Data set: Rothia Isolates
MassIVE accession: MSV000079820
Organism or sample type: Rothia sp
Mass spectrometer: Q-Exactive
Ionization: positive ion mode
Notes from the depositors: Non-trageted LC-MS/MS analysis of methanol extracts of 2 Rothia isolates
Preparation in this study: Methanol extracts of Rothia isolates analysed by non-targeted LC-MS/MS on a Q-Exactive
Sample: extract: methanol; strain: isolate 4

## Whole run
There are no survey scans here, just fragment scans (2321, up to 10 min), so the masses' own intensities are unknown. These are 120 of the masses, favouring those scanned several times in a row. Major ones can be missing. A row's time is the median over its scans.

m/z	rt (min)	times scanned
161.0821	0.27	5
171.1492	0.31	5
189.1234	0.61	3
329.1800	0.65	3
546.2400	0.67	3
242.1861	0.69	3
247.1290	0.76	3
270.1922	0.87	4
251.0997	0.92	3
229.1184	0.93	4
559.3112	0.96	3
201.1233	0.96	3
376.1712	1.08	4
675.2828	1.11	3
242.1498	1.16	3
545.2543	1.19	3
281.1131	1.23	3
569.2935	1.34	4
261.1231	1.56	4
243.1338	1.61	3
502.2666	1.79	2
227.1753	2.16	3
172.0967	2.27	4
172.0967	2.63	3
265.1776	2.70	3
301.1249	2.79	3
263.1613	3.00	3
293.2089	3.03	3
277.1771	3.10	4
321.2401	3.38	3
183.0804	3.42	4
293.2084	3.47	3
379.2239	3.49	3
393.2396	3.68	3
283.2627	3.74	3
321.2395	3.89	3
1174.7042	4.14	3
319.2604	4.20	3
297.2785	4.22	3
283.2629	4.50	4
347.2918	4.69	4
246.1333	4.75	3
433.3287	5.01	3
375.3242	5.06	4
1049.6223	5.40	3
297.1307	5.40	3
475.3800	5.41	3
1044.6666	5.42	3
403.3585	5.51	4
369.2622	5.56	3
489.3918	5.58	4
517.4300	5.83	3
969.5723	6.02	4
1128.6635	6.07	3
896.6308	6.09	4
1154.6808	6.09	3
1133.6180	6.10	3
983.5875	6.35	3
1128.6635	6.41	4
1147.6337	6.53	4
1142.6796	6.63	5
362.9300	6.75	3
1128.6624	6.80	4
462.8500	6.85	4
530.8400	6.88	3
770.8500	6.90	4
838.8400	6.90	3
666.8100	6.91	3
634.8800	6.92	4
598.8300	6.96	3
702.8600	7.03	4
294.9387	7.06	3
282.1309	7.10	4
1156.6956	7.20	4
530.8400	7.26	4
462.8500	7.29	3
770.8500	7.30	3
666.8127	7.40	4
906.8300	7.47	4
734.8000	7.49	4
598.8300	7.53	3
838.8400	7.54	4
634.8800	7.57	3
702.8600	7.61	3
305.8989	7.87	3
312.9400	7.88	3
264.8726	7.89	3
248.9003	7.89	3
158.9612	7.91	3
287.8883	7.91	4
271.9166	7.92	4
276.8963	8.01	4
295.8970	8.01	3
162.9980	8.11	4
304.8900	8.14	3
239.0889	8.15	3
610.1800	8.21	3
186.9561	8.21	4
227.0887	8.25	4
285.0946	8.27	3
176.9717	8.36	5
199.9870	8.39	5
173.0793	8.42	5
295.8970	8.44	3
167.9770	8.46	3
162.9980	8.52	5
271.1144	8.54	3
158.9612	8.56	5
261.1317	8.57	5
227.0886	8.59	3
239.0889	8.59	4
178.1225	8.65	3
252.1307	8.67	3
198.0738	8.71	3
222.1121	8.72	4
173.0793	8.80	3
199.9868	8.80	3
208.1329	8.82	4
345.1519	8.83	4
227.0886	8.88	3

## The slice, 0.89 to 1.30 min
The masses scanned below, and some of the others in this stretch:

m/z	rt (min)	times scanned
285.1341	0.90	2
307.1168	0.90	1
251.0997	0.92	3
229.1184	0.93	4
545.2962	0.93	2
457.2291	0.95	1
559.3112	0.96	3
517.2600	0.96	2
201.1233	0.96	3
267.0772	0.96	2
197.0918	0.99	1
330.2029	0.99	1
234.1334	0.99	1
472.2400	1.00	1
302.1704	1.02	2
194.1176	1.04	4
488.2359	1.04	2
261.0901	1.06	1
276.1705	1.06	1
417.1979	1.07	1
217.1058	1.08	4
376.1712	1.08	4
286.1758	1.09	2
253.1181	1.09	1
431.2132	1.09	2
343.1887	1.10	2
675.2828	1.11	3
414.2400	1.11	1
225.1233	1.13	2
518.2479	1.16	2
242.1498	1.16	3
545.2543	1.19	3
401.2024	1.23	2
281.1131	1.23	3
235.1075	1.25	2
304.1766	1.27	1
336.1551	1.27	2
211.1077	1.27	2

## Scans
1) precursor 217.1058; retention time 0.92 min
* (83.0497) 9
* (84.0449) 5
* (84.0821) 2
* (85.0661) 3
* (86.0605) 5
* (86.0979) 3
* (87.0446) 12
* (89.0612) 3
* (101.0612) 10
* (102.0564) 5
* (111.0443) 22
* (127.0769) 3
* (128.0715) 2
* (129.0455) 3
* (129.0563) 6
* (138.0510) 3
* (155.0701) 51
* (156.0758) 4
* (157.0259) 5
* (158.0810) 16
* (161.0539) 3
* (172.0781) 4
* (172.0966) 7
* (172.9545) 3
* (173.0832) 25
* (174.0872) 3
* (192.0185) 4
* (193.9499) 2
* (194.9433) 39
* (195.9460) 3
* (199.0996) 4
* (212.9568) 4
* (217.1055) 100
Ion formula probably C9H14N4NaO+. The call may need more than this one scan.

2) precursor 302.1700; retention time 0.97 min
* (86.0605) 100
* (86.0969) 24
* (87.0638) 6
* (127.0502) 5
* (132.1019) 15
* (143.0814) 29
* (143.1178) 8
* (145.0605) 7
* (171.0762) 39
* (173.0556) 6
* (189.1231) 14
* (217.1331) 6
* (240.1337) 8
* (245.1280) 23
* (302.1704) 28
Likely formula C13H23N3O5 ([M+H]+, ion C13H24N3O5+). Likely class: Carboxylic acids and derivatives.
Ranked candidates for C13H23N3O5 [M+H]+:
  CC(C)CC(NC(=O)CNC(=O)C1CC(O)CN1)C(=O)O (in silico), p=0.10
  CCC(C)C(NC(=O)CNC(=O)C1CC(O)CN1)C(=O)O (in silico), p=0.06
  none of these, p=0.84
Fragment ions:
  86.0605 C4H8NO+
  86.0969 C5H12N+
  127.0502 C5H7N2O2+
  132.1019 C6H14NO2+
  143.0814 C6H11N2O2+
  143.1178 C7H15N2O+
  145.0605 C5H9N2O3+
  171.0762 C7H11N2O3+
  173.0556 C6H9N2O4+
  189.1231 C8H17N2O3+
  240.1337 C11H18N3O3+ loss of C2H6O2
  302.1704 C13H24N3O5+ (precursor)

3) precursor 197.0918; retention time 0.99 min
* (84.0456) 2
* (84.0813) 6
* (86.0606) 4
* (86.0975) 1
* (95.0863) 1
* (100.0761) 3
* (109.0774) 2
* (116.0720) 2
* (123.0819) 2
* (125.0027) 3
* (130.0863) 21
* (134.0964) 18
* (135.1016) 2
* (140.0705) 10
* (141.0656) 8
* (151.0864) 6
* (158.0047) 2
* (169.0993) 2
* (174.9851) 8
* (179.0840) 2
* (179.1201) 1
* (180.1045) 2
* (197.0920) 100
Composition C9H13N2O3+; not identified further.
Fragment ions:
  84.0813 C5H10N+
  86.0606 C4H8NO+
  95.0863 C7H11+
  100.0761 C5H10NO+ loss of C4H3NO2
  130.0863 C6H12NO2+ loss of C3HNO
  140.0705 C7H10NO2+ loss of C2H3NO
  141.0656 C6H9N2O2+ loss of C3H4O
  151.0864 C8H11N2O+ loss of CH2O2
  197.0920 C9H13N2O3+ (precursor)

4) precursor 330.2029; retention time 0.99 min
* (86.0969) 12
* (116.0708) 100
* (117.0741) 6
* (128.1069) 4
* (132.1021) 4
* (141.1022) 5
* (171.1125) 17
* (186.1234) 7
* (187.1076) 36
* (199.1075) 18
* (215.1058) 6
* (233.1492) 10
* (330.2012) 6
Likely formula C15H27N3O5 ([M+H]+, ion C15H28N3O5+). A better scan would help confirm this.
Fragment ions:
  86.0969 C5H12N+
  116.0708 C5H10NO2+
  128.1069 C7H14NO+
  132.1021 C6H14NO2+
  141.1022 C7H13N2O+
  171.1125 C8H15N2O2+
  186.1234 C8H16N3O2+
  187.1076 C8H15N2O3+
  199.1075 C9H15N2O3+
  215.1058 C14H15O2+
  233.1492 C10H21N2O4+ loss of C5H7NO
  330.2012 C15H28N3O5+ (precursor)

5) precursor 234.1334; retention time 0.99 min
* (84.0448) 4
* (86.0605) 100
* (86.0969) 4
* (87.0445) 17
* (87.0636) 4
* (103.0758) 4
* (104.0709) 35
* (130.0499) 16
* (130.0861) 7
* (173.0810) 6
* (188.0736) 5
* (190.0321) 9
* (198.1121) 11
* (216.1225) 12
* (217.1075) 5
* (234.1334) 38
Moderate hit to Hopantenic acid, CC(C)(CO)C(O)C(=O)NCCCC(=O)O; C10H19NO5 as [M+H]+. The formula is firmer than the structure. Compound class: Carboxylic acids and derivatives.
Fragment ions:
  84.0448 C4H6NO+
  86.0605 C4H8NO+
  87.0445 C4H7O2+
  103.0758 C5H11O2+
  104.0709 C4H10NO2+
  130.0499 C5H8NO3+
  130.0861 C6H12NO2+
  198.1121 C10H16NO3+ loss of 2 H2O
  216.1225 C10H18NO4+ loss of H2O
  234.1334 C10H20NO5+ (precursor)

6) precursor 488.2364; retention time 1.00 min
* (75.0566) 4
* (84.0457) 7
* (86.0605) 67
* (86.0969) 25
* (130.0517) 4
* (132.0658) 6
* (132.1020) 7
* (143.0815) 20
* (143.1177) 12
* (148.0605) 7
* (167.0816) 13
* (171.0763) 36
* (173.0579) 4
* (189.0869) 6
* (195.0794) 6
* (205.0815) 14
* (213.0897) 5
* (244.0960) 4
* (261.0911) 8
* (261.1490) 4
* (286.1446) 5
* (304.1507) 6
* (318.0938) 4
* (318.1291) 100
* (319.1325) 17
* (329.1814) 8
Tentatively CC(C)CC(NC(=O)CN)C(=O)N1CC(O)CC1C(=O)NCC(=O)NC(CCC(=O)O)C(=O)O or a related isomer (C20H33N5O9, [M+H]+).
Ranked candidates for C20H33N5O9 [M+H]+:
  CC(C)CC(NC(=O)CN)C(=O)N1CC(O)CC1C(=O)NCC(=O)NC(CCC(=O)O)C(=O)O, p=0.41
  CCC(C)C(NC(=O)CN)C(=O)N1CC(O)CC1C(=O)NCC(=O)NC(CCC(=O)O)C(=O)O (in silico), p=0.04
  none of these, p=0.55
Fragment ions:
  86.0605 C4H8NO+
  86.0969 C5H12N+
  132.0658 C5H10NO3+
  132.1020 C6H14NO2+
  143.0815 C6H11N2O2+
  143.1177 C7H15N2O+
  148.0605 C5H10NO4+
  167.0816 C8H11N2O2+
  171.0763 C7H11N2O3+
  189.0869 C7H13N2O4+
  205.0815 C7H13N2O5+
  244.0960 C14H14NO3+
  261.1490 C16H21O3+
  286.1446 C17H20NO3+
  304.1507 C12H22N3O6+
  318.0938 C11H16N3O8+
  318.1291 C12H20N3O7+

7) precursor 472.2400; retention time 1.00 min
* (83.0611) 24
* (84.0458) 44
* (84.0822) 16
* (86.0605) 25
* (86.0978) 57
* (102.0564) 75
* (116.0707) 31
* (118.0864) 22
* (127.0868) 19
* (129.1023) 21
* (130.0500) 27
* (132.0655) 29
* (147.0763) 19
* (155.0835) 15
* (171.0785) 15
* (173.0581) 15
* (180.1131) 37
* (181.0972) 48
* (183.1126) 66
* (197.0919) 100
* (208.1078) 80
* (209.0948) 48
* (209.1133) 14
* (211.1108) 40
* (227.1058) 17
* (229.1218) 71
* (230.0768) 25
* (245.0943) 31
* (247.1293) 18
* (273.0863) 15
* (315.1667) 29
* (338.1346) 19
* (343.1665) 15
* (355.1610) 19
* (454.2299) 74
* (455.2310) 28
Ion formula probably C20H34N5O8+.
Ranked candidates for C20H33N5O8 [M+H]+:
  CC(C)C(NC(=O)C(CCC(=O)O)NC(=O)C1CCCN1C(=O)C(N)CCC(N)=O)C(=O)O (in silico), p=0.13
  CC(C)C(NC(=O)C(CCC(=O)O)NC(=O)C(CCC(N)=O)NC(=O)C1CCCN1)C(=O)O (in silico), p=0.03
  none of these, p=0.84
Fragment ions:
  83.0611 C4H7N2+
  86.0605 C4H8NO+
  116.0707 C5H10NO2+
  118.0864 C5H12NO2+
  127.0868 C6H11N2O+
  129.1023 C6H13N2O+
  130.0500 C5H8NO3+
  132.0655 C5H10NO3+
  147.0763 C5H11N2O3+
  171.0785 C10H9N3+•
  173.0581 C9H7N3O+•
  180.1131 C9H14N3O+
  181.0972 C9H13N2O2+
  183.1126 C9H15N2O2+
  197.0919 C9H13N2O3+
  208.1078 C10H14N3O2+
  209.0948 C13H11N3+•
  227.1058 C15H15O2+
  229.1218 C15H17O2+
  230.0768 C8H12N3O5+
  245.0943 C16H11N3+•
  247.1293 C10H19N2O5+
  315.1667 C13H23N4O5+
  338.1346 C15H20N3O6+
  343.1665 C19H23N2O4+
  355.1610 C15H23N4O6+
  454.2299 C20H32N5O7+ loss of H2O

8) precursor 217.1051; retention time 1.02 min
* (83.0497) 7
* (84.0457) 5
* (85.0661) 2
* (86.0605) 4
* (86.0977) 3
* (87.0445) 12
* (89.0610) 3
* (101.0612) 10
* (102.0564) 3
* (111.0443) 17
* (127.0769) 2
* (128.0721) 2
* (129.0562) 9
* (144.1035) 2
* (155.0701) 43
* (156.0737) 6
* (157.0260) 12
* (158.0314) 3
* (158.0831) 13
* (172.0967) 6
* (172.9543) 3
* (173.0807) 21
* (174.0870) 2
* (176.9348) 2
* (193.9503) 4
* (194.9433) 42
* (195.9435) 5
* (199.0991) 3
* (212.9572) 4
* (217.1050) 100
Ion formula probably C9H14N4NaO+. The call may need more than this one scan.

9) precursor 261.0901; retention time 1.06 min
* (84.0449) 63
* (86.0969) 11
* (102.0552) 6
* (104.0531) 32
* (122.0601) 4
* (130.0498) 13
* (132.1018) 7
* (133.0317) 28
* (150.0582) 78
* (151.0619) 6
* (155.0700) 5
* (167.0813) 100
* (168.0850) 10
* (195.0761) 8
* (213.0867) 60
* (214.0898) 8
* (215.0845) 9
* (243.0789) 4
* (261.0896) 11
C10H16N2O4S, seen as [M+H]+. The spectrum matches PyroGlu-Met, CSCCC(NC(=O)C1CCC(=O)N1)C(=O)O (MSI level 2). Compound class: Organic acids and derivatives > Carboxylic acids and derivatives.
Fragment ions:
  84.0449 C4H6NO+ (*C1CCC(=O)N1)
  86.0969 C5H12N+
  102.0552 C4H8NO2+
  104.0531 C4H10NS+
  122.0601 C7H8NO+
  130.0498 C5H8NO3+
  132.1018 C6H14NO2+
  133.0317 C5H9O2S+ (*C(CCSC)C(=O)O)
  150.0582 C5H12NO2S+ (*NC(CCSC)C(=O)O)
  155.0700 C8H11O3+
  167.0813 C8H11N2O2+ loss of C2H6O2S
  195.0761 C9H11N2O3+
  213.0867 C9H13N2O4+ loss of CH4S
  215.0845 C9H15N2O2S+ loss of CH2O2
  243.0789 C10H15N2O3S+ loss of H2O
  261.0896 C10H17N2O4S+ (precursor)

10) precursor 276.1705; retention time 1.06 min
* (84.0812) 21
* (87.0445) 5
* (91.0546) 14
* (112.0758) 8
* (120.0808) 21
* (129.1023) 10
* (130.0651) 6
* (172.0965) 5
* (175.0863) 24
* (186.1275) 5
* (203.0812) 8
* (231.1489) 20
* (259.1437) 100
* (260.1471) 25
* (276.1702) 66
Composition C15H22N3O2+; not identified further. Likely class: Carboxylic acids and derivatives.
Ranked candidates for C15H21N3O2 [M+H]+:
  3-(4-aminobutyl)-6-benzylpiperazine-2,5-dione, NCCCCC1NC(=O)C(Cc2ccccc2)NC1=O, p=0.41
  none of these, p=0.59
Fragment ions:
  84.0812 C5H10N+
  87.0445 C4H7O2+
  91.0546 C7H7+
  112.0758 C6H10NO+
  120.0808 C8H10N+
  129.1023 C6H13N2O+
  130.0651 C9H8N+
  175.0863 C10H11N2O+
  186.1275 C13H16N+ loss of C2H6N2O2
  203.0812 C11H11N2O2+ loss of C4H11N
  231.1489 C14H19N2O+ loss of CH3NO
  259.1437 C15H19N2O2+ loss of NH3
  276.1702 C15H22N3O2+ (precursor)

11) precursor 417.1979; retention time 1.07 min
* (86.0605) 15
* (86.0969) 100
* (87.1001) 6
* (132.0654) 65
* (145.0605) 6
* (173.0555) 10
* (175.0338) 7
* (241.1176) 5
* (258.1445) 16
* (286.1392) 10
Likely formula C17H28N4O8 ([M+H]+, ion C17H29N4O8+). Likely class: Carboxylic acids and derivatives.
Ranked candidates for C17H28N4O8 [M+H]+:
  CCC(C)C(NC(=O)C(CC(=O)O)NC(=O)CN)C(=O)N1CC(O)CC1C(=O)O (in silico), p=0.07
  CC(C)CC(NC(=O)CNC(=O)C(N)CC(=O)O)C(=O)N1CC(O)CC1C(=O)O (in silico), p=0.07
  CCC(C)C(NC(=O)CNC(=O)C(N)CC(=O)O)C(=O)N1CC(O)CC1C(=O)O (in silico), p=0.04
  none of these, p=0.82
Fragment ions:
  86.0605 C4H8NO+
  86.0969 C5H12N+
  132.0654 C5H10NO3+
  145.0605 C5H9N2O3+
  173.0555 C6H9N2O4+
  241.1176 C11H17N2O4+
  258.1445 C11H20N3O4+
  286.1392 C12H20N3O5+

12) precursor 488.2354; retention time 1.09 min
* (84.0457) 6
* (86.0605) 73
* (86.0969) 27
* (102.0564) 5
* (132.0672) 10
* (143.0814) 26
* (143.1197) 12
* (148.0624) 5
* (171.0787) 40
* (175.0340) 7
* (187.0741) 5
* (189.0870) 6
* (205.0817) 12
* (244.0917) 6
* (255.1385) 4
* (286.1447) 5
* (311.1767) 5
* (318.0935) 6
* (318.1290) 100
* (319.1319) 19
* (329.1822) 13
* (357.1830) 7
Likely formula C20H33N5O9 ([M+H]+, ion C20H34N5O9+).
Fragment ions:
  86.0605 C4H8NO+
  86.0969 C5H12N+
  143.0814 C6H11N2O2+
  148.0624 C6H6N5+
  171.0787 C10H9N3+•
  189.0870 C7H13N2O4+
  205.0817 C7H13N2O5+
  255.1385 C17H19O2+
  286.1447 C17H20NO3+
  311.1767 C19H23N2O2+
  318.0935 C11H16N3O8+
  318.1290 C12H20N3O7+
  329.1822 C14H25N4O5+

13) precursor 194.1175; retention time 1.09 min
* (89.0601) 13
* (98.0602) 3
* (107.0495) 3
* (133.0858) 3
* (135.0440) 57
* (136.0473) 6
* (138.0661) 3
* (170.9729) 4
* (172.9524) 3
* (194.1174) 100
Composition C11H16NO2+; not identified further.
Fragment ions:
  98.0602 C5H8NO+ loss of C6H8O
  107.0495 C7H7O+ loss of C4H9NO
  135.0440 C8H7O2+ loss of C3H9N
  194.1174 C11H16NO2+ (precursor)

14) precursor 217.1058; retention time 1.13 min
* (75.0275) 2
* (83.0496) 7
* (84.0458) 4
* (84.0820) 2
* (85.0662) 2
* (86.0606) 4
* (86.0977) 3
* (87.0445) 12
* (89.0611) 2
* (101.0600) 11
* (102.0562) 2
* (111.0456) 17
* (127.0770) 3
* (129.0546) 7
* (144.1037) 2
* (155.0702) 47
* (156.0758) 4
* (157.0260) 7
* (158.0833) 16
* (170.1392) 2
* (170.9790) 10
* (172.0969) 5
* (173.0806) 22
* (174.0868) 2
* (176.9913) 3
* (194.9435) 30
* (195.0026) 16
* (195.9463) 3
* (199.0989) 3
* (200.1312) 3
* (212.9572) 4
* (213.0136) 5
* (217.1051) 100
Ion formula probably C9H14N4NaO+. The call may need more than this one scan.

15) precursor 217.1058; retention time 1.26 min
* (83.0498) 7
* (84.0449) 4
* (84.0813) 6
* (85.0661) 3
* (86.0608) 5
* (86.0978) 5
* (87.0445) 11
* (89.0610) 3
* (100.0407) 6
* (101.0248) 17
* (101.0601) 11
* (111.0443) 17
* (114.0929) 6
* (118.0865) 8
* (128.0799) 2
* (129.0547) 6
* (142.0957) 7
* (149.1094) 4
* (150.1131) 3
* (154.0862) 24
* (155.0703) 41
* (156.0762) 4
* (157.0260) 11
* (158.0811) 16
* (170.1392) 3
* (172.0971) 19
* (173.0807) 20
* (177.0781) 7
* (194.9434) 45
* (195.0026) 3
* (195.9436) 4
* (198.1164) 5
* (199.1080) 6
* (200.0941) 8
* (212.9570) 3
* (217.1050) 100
Ion formula probably C9H14N4NaO+. The call may need more than this one scan.

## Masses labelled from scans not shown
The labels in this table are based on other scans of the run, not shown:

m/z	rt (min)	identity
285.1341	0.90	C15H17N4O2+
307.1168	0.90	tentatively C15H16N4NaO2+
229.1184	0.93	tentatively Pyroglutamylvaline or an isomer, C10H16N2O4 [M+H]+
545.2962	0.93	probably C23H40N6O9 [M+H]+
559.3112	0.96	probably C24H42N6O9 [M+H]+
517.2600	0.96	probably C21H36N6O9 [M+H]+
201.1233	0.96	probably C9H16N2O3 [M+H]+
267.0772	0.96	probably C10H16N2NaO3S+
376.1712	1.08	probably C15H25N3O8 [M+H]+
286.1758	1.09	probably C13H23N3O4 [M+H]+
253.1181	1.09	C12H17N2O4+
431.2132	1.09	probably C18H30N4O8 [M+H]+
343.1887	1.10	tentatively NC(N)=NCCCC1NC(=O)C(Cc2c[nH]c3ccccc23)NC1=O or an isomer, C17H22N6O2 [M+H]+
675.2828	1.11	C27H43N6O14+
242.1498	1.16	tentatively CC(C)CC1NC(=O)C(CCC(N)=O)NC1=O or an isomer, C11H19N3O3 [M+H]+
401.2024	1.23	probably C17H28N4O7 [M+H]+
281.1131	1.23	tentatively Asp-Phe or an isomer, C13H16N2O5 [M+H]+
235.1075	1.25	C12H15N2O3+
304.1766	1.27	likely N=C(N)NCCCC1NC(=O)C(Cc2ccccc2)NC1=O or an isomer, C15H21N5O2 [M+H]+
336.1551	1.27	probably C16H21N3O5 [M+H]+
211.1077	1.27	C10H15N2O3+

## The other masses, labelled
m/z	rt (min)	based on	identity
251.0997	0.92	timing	probably [M+Na]+ of the molecule that gives 229.1184 (tentatively Pyroglutamylvaline or an isomer)
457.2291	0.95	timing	probably [2M+H]+ of the molecule that gives 229.1184 (tentatively Pyroglutamylvaline or an isomer)
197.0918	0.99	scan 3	C9H13N2O3+
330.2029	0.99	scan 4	probably C15H27N3O5 [M+H]+
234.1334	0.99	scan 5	tentatively Hopantenic acid or an isomer, C10H19NO5 [M+H]+
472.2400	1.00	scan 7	tentatively C20H34N5O8+
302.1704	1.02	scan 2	probably C13H23N3O5 [M+H]+
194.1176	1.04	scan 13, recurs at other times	C11H16NO2+ (perhaps background, or a peak's tail)
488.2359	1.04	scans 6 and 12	tentatively CC(C)CC(NC(=O)CN)C(=O)N1CC(O)CC1C(=O)NCC(=O)NC(CCC(=O)O)C(=O)O or an isomer, C20H33N5O9 [M+H]+
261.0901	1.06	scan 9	putatively PyroGlu-Met, C10H16N2O4S [M+H]+
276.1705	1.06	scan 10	C15H22N3O2+
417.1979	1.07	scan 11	probably C17H28N4O8 [M+H]+
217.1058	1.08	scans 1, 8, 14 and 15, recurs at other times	tentatively C9H14N4NaO+ (perhaps background, or a peak's tail)
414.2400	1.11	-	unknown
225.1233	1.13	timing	probably [M+H-NH3]+ of the molecule that gives 242.1498 (tentatively CC(C)CC1NC(=O)C(CCC(N)=O)NC1=O or an isomer)
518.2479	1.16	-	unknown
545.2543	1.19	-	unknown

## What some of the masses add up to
- At 0.93 min, 3 masses probably come from one molecule, tentatively Pyroglutamylvaline or an isomer (C10H16N2O4): 229.1184 [M+H]+, 251.0997 [M+Na]+ and 457.2291 [2M+H]+.
- At 1.16 min, 2 masses probably come from one molecule, tentatively CC(C)CC1NC(=O)C(CCC(N)=O)NC1=O or an isomer (C11H19N3O3): 242.1498 [M+H]+ and 225.1233 [M+H-NH3]+.